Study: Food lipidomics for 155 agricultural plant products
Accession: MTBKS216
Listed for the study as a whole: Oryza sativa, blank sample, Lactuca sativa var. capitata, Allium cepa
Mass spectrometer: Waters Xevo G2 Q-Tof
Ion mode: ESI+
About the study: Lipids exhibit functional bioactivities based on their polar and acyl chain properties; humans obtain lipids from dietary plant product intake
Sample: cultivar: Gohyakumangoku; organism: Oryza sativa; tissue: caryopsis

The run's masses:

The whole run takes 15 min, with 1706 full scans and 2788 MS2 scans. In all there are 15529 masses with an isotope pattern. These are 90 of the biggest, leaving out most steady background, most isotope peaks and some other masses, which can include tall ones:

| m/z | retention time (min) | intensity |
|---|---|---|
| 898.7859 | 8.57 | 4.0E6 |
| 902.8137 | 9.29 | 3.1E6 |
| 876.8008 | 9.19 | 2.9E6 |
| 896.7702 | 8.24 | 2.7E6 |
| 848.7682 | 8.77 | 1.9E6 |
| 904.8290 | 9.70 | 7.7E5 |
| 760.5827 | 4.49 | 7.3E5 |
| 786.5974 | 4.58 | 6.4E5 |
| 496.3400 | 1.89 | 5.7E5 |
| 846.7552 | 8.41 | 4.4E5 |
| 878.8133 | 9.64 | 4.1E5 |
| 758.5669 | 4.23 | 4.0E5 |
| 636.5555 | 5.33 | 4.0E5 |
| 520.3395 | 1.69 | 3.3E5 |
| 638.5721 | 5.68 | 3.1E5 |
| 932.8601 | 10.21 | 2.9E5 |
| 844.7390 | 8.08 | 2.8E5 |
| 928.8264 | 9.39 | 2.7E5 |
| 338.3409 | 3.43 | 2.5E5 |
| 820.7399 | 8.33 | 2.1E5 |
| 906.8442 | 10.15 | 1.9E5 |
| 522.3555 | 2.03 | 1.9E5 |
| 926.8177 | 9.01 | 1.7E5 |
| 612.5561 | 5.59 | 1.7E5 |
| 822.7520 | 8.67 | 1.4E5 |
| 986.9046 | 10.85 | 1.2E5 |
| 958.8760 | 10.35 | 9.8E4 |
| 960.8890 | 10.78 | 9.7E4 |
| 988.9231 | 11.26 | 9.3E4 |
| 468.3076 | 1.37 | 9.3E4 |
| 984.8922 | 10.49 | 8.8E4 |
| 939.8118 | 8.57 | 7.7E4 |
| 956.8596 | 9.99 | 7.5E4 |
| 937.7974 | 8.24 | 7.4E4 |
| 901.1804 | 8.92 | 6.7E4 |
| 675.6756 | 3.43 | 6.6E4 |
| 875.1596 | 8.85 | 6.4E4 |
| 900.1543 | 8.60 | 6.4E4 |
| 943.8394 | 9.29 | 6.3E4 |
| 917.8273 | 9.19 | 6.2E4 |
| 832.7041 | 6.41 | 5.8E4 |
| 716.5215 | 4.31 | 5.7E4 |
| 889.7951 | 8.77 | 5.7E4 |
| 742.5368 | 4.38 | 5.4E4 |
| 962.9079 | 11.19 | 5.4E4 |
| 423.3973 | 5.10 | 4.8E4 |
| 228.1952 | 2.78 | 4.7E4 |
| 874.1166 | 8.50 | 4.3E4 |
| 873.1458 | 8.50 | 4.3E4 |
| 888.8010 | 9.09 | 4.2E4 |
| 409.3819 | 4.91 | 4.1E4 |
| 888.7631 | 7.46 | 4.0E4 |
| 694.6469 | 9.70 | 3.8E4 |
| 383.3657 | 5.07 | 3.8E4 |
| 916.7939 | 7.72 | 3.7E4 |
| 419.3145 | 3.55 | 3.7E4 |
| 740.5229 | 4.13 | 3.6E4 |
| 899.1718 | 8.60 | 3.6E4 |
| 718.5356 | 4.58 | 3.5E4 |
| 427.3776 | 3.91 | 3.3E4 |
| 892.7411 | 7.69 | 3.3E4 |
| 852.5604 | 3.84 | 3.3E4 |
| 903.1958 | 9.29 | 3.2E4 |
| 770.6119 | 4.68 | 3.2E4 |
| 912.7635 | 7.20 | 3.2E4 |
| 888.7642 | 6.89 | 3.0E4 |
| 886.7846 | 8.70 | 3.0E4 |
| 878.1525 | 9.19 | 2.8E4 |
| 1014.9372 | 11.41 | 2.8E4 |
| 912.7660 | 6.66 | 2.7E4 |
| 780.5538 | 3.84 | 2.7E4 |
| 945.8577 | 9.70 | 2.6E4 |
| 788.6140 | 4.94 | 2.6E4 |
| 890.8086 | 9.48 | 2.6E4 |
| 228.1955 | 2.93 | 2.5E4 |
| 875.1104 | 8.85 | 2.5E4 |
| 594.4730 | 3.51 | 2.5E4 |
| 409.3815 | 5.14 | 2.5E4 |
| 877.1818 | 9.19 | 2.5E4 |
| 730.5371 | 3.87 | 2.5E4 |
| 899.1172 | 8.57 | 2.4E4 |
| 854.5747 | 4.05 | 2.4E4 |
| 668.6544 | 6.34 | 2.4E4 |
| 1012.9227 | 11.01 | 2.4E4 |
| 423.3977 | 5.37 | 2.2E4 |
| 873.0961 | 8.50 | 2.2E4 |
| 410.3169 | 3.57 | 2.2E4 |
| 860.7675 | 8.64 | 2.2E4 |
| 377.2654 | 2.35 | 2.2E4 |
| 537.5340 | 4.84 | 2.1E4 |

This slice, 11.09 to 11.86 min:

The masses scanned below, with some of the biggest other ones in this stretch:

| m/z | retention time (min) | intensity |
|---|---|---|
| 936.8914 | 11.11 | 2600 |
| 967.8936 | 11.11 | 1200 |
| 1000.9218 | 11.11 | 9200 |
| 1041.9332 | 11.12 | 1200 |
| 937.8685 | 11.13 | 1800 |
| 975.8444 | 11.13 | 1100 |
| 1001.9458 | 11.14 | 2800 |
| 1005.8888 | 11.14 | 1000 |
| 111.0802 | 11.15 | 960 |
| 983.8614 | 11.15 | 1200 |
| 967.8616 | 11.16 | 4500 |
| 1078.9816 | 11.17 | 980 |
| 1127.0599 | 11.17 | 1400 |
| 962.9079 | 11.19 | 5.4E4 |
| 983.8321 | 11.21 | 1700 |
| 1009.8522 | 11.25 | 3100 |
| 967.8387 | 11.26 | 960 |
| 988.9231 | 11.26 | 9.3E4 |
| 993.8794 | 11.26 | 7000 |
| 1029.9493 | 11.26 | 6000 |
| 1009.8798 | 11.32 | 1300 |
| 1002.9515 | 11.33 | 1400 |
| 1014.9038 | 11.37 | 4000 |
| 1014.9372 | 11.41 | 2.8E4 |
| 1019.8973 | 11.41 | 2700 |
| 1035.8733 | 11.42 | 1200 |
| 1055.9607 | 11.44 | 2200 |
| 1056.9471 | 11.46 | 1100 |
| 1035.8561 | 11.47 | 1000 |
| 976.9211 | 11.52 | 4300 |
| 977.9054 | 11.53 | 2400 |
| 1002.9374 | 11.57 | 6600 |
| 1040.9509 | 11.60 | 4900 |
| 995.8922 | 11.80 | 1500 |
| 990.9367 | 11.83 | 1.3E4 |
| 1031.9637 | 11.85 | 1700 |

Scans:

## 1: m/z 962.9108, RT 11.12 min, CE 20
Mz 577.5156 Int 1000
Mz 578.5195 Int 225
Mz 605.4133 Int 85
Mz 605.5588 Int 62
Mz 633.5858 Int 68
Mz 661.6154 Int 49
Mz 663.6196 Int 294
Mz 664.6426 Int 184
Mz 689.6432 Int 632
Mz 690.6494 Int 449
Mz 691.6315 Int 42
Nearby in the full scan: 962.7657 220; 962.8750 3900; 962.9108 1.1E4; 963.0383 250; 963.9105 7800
The ion is C61H120NO6+. Estimated probability 1.00. Class: Glycerolipids.
Annotated peaks: 689.6432 = C45H85O4+; 661.6154 = C43H81O4+; 633.5858 = C41H77O4+; 577.5156 = C37H69O4+

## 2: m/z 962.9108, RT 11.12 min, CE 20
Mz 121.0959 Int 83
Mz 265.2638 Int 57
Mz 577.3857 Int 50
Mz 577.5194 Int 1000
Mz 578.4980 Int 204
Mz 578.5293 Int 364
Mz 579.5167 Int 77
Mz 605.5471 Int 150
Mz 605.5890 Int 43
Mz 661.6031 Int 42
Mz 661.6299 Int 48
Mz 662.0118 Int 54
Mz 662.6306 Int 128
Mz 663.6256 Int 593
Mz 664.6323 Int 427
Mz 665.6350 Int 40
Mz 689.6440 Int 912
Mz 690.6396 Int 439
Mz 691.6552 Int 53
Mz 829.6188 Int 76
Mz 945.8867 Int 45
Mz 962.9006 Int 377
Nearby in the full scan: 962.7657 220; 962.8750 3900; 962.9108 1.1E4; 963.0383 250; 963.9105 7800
The ion is C61H120NO6+. Estimated probability 1.00. Class: Glycerolipids.
Annotated peaks: 962.9006 = C61H120NO6+ (precursor); 945.8867 = C61H117O6+; 691.6552 = C45H87O4+; 690.6396 = C44H84NO4+; 689.6440 = C45H85O4+; 663.6256 = C43H83O4+; 605.5890 = C40H77O3+; 605.5471 = C39H73O4+; 577.5194 = C37H69O4+

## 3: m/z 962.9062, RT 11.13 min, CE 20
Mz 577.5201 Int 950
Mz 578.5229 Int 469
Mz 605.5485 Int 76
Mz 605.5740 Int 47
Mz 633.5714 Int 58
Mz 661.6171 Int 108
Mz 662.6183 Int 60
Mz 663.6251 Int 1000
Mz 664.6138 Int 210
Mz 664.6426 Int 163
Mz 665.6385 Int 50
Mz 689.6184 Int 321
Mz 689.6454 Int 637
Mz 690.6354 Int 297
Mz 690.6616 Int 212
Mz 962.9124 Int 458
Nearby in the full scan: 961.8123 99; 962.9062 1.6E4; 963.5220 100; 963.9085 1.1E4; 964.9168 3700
The ion is C61H120NO6+. Estimated probability 1.00. Class: Glycerolipids.
Annotated peaks: 962.9124 = C61H120NO6+ (precursor); 690.6354 = C44H84NO4+; 689.6454 = C45H85O4+; 663.6251 = C43H83O4+; 661.6171 = C43H81O4+; 605.5485 = C39H73O4+; 577.5201 = C37H69O4+

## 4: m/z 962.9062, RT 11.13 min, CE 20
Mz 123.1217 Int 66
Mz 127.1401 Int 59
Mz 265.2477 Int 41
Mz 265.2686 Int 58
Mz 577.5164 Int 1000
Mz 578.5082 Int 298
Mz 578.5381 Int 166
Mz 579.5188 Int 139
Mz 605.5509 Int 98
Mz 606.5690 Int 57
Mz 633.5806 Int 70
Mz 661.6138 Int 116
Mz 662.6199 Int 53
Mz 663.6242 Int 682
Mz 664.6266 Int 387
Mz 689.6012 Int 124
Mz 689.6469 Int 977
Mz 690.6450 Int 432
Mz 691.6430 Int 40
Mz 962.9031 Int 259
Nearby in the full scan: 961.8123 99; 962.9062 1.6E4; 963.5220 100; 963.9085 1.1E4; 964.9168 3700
The ion is C61H120NO6+. Estimated probability 1.00.
Annotated peaks: 962.9031 = C61H120NO6+ (precursor); 690.6450 = C44H84NO4+; 689.6469 = C45H85O4+; 664.6266 = C42H82NO4+; 663.6242 = C43H83O4+; 661.6138 = C43H81O4+; 633.5806 = C41H77O4+; 605.5509 = C39H73O4+; 577.5164 = C37H69O4+

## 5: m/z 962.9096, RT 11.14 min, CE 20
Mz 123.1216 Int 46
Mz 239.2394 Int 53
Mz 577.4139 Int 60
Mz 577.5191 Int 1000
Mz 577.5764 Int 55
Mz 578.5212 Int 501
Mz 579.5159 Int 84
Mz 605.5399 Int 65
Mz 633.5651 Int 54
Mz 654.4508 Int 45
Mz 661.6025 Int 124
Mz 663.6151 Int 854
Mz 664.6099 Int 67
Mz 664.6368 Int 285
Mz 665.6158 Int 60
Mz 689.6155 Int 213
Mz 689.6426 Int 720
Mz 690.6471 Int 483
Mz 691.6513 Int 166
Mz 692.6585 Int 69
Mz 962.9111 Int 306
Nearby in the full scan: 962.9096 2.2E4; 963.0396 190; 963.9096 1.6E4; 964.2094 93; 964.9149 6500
The ion is C61H120NO6+. Estimated probability 1.00. Class: Glycerolipids.
Annotated peaks: 962.9111 = C61H120NO6+ (precursor); 692.6585 = C44H86NO4+; 689.6426 = C45H85O4+; 577.5191 = C37H69O4+

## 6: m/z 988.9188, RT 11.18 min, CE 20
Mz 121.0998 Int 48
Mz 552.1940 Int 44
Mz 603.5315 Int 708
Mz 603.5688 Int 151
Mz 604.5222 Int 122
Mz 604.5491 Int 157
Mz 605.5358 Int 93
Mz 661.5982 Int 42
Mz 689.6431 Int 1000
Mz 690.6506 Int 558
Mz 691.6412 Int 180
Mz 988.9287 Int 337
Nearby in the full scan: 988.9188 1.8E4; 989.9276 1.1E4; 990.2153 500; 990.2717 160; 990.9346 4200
C63H122NO6+; most likely C63H118O6 as [M+NH4]+. No structure assigned. Estimated probability 0.96. Class: Glycerolipids.
Annotated peaks: 988.9287 = C63H122NO6+ (precursor); 689.6431 = C45H85O4+; 604.5491 = C35H74NO6+; 603.5688 = C40H75O3+; 603.5315 = C39H71O4+; 121.0998 = C9H13+

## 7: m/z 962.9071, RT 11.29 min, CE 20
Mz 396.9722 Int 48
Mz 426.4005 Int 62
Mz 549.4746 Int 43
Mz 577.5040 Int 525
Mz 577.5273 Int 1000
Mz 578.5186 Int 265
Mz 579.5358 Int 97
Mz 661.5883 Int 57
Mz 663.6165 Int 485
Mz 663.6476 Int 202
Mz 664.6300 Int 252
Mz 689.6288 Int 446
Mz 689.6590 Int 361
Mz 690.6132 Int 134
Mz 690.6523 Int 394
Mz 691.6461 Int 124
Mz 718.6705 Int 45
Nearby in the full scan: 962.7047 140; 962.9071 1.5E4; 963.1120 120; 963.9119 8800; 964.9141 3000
The ion is C61H120NO6+. Estimated probability 0.95. Class: Glycerolipids.
Annotated peaks: 718.6705 = C46H88NO4+; 579.5358 = C37H71O4+; 578.5186 = C36H68NO4+

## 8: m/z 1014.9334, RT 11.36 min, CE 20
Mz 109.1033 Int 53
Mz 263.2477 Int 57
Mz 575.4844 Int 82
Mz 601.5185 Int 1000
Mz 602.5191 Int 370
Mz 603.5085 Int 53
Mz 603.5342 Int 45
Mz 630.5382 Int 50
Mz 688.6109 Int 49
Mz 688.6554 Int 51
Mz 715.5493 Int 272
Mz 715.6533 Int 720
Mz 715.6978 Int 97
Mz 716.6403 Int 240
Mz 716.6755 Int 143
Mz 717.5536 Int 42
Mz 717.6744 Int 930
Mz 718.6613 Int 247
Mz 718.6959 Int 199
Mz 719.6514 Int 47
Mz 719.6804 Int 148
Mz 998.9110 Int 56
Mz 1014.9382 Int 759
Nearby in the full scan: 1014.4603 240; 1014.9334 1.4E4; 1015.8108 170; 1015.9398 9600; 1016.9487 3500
The ion is C65H124NO6+. Estimated probability 0.96. Class: Glycerolipids. This scan alone may not settle the call.
Annotated peaks: 1014.9382 = C65H124NO6+ (precursor); 998.9110 = C64H120NO6+; 719.6514 = C46H87O5+; 717.6744 = C47H89O4+; 716.6755 = C43H90NO6+; 715.6978 = C48H91O3+; 688.6554 = C45H86NO3+; 603.5342 = C39H71O4+; 601.5185 = C39H69O4+

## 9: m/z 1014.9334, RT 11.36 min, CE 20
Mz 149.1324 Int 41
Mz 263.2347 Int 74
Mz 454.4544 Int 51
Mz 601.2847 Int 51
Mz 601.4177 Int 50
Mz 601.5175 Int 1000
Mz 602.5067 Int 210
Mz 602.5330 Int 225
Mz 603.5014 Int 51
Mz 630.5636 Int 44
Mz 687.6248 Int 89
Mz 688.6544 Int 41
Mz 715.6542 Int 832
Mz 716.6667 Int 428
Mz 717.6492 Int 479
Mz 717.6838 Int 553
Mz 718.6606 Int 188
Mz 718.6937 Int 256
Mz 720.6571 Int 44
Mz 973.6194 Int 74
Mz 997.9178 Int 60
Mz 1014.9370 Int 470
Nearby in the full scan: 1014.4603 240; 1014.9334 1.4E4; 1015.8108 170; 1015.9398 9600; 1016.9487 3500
The ion is C65H124NO6+. Estimated probability 0.94. Class: Glycerolipids. This scan alone may not settle the call.
Annotated peaks: 1014.9370 = C65H124NO6+ (precursor); 997.9178 = C65H121O6+; 715.6542 = C47H87O4+; 688.6544 = C45H86NO3+; 687.6248 = C45H83O4+; 630.5636 = C37H76NO6+; 603.5014 = C38H67O5+; 602.5330 = C35H72NO6+; 601.5175 = C39H69O4+; 149.1324 = C11H17+

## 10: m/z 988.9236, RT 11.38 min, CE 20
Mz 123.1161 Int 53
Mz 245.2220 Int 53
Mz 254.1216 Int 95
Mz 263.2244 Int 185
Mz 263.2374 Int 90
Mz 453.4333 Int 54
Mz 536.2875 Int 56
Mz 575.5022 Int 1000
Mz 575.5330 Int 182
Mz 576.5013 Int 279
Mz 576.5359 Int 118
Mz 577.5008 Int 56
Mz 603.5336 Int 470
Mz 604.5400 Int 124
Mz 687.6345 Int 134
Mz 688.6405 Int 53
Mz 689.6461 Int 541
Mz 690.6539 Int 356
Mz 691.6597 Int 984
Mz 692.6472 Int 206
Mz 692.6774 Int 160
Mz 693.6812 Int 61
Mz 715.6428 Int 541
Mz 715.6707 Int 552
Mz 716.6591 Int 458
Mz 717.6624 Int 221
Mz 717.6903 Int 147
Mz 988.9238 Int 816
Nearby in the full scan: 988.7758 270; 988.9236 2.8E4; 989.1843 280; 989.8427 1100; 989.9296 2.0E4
The ion is C63H122NO6+. Estimated probability 0.95. Class: Glycerolipids. This scan alone may not settle the call.
Annotated peaks: 988.9238 = C63H122NO6+ (precursor); 716.6591 = C46H86NO4+; 691.6597 = C45H87O4+; 689.6461 = C45H85O4+; 603.5336 = C39H71O4+; 576.5359 = C37H70NO3+; 576.5013 = C36H66NO4+; 575.5022 = C37H67O4+; 263.2374 = C18H31O+; 123.1161 = C9H15+

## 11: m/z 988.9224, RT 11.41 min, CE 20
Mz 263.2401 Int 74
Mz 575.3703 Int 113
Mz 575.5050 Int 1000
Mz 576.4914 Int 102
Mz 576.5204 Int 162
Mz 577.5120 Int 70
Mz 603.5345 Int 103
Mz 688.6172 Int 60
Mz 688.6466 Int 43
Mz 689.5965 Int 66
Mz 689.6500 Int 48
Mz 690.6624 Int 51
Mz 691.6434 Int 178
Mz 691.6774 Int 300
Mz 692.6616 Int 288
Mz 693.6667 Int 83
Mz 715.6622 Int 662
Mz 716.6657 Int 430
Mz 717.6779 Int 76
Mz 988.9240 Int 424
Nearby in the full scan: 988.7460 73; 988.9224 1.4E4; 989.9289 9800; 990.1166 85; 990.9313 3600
C63H122NO6+; most likely C63H118O6 as [M+NH4]+. No structure assigned. Estimated probability 0.88.
Annotated peaks: 988.9240 = C63H122NO6+ (precursor); 717.6779 = C47H89O4+; 715.6622 = C47H87O4+; 689.6500 = C45H85O4+; 688.6466 = C41H86NO6+; 603.5345 = C39H71O4+; 576.5204 = C33H70NO6+; 575.5050 = C37H67O4+

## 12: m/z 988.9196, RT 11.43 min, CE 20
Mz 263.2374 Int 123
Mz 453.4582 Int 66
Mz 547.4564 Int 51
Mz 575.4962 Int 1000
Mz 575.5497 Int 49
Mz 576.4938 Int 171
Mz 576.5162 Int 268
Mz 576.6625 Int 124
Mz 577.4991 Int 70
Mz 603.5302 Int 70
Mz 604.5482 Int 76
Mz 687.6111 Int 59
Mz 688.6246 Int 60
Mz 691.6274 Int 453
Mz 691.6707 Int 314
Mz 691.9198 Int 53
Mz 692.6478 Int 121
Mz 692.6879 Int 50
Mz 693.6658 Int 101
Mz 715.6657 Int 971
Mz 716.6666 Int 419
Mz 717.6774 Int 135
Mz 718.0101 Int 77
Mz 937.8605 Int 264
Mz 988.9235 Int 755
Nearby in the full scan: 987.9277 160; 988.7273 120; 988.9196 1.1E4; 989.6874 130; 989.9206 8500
Best ion formula, uncertain: C63H122NO6+. Estimated probability 0.76. Class: Glycerolipids.
Annotated peaks: 988.9235 = C63H122NO6+ (precursor); 717.6774 = C47H89O4+; 715.6657 = C47H87O4+; 692.6879 = C45H90NO3+; 691.6274 = C44H83O5+; 688.6246 = C44H82NO4+; 604.5482 = C35H74NO6+; 603.5302 = C39H71O4+; 576.5162 = C33H70NO6+; 576.4938 = C36H66NO4+; 263.2374 = C18H31O+

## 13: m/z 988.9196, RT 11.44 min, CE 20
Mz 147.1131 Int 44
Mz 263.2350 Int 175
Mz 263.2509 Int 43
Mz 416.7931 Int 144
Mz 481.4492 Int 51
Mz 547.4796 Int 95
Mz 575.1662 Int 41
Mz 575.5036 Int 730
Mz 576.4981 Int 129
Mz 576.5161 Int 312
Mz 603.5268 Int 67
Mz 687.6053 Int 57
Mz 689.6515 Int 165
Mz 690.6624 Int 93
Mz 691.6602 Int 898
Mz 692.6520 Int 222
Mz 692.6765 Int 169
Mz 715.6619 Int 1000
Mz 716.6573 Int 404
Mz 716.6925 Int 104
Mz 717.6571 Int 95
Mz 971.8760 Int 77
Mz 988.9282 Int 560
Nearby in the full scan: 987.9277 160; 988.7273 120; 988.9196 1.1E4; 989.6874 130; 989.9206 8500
Best ion formula, uncertain: C63H122NO6+. Estimated probability 0.88.
Annotated peaks: 988.9282 = C63H122NO6+ (precursor); 716.6925 = C47H90NO3+; 716.6573 = C46H86NO4+; 715.6619 = C47H87O4+; 692.6520 = C44H86NO4+; 691.6602 = C45H87O4+; 576.5161 = C33H70NO6+; 576.4981 = C36H66NO4+; 575.5036 = C37H67O4+; 263.2350 = C18H31O+

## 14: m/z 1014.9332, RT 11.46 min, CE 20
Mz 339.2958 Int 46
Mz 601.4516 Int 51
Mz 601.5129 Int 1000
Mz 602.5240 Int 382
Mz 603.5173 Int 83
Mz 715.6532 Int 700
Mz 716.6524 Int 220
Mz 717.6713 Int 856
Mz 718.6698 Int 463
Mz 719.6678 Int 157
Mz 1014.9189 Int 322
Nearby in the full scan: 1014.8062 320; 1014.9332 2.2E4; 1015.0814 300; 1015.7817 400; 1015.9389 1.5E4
The ion is C65H124NO6+. Estimated probability 0.98. Class: Glycerolipids.
Annotated peaks: 718.6698 = C46H88NO4+; 717.6713 = C47H89O4+; 716.6524 = C46H86NO4+

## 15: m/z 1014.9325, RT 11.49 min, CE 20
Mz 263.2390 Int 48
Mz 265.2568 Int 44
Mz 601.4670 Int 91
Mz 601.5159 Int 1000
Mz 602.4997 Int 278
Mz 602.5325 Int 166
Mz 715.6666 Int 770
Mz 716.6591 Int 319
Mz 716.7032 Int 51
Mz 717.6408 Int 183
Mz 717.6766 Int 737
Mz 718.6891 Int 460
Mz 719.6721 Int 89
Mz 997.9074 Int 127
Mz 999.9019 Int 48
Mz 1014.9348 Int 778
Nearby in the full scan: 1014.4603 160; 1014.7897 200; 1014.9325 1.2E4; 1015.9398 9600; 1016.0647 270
The ion is C65H124NO6+. Estimated probability 0.94. Class: Glycerolipids. This scan alone may not settle the call.
Annotated peaks: 1014.9348 = C65H124NO6+ (precursor); 717.6766 = C47H89O4+; 717.6408 = C46H85O5+; 716.6591 = C46H86NO4+; 602.5325 = C35H72NO6+; 601.5159 = C39H69O4+; 263.2390 = C18H31O+

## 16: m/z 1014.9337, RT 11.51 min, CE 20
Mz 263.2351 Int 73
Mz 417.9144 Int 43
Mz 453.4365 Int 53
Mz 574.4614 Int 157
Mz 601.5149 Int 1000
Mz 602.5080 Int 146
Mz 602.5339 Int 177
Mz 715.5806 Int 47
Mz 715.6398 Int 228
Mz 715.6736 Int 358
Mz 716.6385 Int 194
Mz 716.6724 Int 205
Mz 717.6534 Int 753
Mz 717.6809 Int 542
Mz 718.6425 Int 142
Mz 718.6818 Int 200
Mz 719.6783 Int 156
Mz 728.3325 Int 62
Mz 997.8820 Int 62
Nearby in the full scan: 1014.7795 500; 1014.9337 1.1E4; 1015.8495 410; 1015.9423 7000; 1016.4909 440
The ion is C65H124NO6+. Estimated probability 0.94. Class: Glycerolipids. This scan alone may not settle the call.
Annotated peaks: 717.6809 = C47H89O4+; 716.6724 = C43H90NO6+; 602.5339 = C35H72NO6+; 601.5149 = C39H69O4+; 263.2351 = C18H31O+

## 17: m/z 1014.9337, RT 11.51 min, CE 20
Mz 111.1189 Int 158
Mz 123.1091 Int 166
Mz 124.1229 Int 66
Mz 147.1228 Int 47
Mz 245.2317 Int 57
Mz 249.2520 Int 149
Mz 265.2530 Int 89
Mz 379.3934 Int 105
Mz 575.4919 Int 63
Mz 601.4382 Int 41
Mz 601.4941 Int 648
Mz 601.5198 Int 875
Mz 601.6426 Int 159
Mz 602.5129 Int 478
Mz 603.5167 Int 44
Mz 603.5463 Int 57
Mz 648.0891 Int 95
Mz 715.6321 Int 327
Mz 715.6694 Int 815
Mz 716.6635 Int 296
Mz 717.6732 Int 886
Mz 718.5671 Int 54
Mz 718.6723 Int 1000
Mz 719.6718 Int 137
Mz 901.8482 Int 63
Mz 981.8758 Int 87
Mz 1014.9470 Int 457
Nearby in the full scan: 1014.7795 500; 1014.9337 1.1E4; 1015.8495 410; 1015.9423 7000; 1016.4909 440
Best ion formula, uncertain: C65H124NO6+. Estimated probability 0.76. Class: Glycerolipids.
Annotated peaks: 1014.9470 = C65H124NO6+ (precursor); 718.6723 = C46H88NO4+; 717.6732 = C47H89O4+; 602.5129 = C38H68NO4+; 601.5198 = C39H69O4+; 379.3934 = C26H51O+; 265.2530 = C18H33O+

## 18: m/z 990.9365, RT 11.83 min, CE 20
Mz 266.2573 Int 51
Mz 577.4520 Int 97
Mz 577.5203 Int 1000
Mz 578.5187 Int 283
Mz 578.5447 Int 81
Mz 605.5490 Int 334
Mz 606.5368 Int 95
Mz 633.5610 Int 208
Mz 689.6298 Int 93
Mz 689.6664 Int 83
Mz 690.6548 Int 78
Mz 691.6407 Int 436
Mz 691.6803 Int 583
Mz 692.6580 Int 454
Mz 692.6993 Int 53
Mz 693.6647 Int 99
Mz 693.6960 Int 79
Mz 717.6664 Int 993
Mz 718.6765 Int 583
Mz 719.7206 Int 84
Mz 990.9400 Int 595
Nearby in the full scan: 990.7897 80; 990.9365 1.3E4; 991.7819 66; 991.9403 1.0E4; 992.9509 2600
Best ion formula, uncertain: C63H124NO6+. Estimated probability 0.87. Class: Glycerolipids.
Annotated peaks: 990.9400 = C63H124NO6+ (precursor); 718.6765 = C46H88NO4+; 692.6580 = C44H86NO4+; 605.5490 = C39H73O4+; 578.5187 = C36H68NO4+; 577.5203 = C37H69O4+

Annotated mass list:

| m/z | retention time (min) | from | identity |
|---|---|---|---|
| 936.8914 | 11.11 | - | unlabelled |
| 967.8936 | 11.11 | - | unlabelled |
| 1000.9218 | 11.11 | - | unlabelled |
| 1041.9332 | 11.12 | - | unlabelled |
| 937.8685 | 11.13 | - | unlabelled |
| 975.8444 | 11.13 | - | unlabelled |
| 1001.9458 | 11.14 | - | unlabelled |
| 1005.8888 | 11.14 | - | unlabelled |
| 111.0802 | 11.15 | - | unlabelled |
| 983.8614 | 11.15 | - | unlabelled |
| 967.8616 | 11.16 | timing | probably [M+Na]+ of the molecule that gives 962.9079 (C61H116O6) |
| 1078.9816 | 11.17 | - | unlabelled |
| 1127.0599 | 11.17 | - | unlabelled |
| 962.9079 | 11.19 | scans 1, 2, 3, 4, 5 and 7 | C61H120NO6+, which with 967.8616 and 983.8321 fits [M+NH4]+ of C61H116O6 |
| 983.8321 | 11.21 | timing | probably [M+K]+ of the molecule that gives 962.9079 (C61H116O6) |
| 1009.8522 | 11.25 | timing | probably [M+K]+ of the molecule that gives 988.9231 (C63H118O6) |
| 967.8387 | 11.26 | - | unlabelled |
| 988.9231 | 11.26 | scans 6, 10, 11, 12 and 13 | probably C63H118O6 [M+NH4]+ |
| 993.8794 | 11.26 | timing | probably [M+Na]+ of the molecule that gives 988.9231 (C63H118O6) |
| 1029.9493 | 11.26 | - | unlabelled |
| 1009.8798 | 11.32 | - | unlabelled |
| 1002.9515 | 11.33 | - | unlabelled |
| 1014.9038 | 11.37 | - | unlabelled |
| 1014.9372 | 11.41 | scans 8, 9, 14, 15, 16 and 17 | probably C65H124NO6+, which with 1019.8973 and 1035.8733 fits [M+NH4]+ of C65H120O6 |
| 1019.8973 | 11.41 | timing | probably [M+Na]+ of the molecule that gives 1014.9372 (C65H120O6) |
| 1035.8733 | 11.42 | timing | probably [M+K]+ of the molecule that gives 1014.9372 (C65H120O6) |
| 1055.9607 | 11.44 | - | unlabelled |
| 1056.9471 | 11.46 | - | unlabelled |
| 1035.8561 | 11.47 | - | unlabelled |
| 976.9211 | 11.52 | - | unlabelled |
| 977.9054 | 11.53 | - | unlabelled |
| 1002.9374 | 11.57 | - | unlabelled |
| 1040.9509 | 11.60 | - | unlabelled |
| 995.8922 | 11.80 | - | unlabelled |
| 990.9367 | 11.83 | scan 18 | tentatively C63H124NO6+ |
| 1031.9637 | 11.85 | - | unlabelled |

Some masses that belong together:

- At 11.19 min, 3 masses probably come from one molecule, C61H116O6: 962.9079 [M+NH4]+, 967.8616 [M+Na]+ and 983.8321 [M+K]+.
- At 11.26 min, 3 masses probably come from one molecule, C63H118O6: 988.9231 [M+NH4]+, 993.8794 [M+Na]+ and 1009.8522 [M+K]+.
- At 11.41 min, 3 masses probably come from one molecule, C65H120O6: 1014.9372 [M+NH4]+, 1019.8973 [M+Na]+ and 1035.8733 [M+K]+.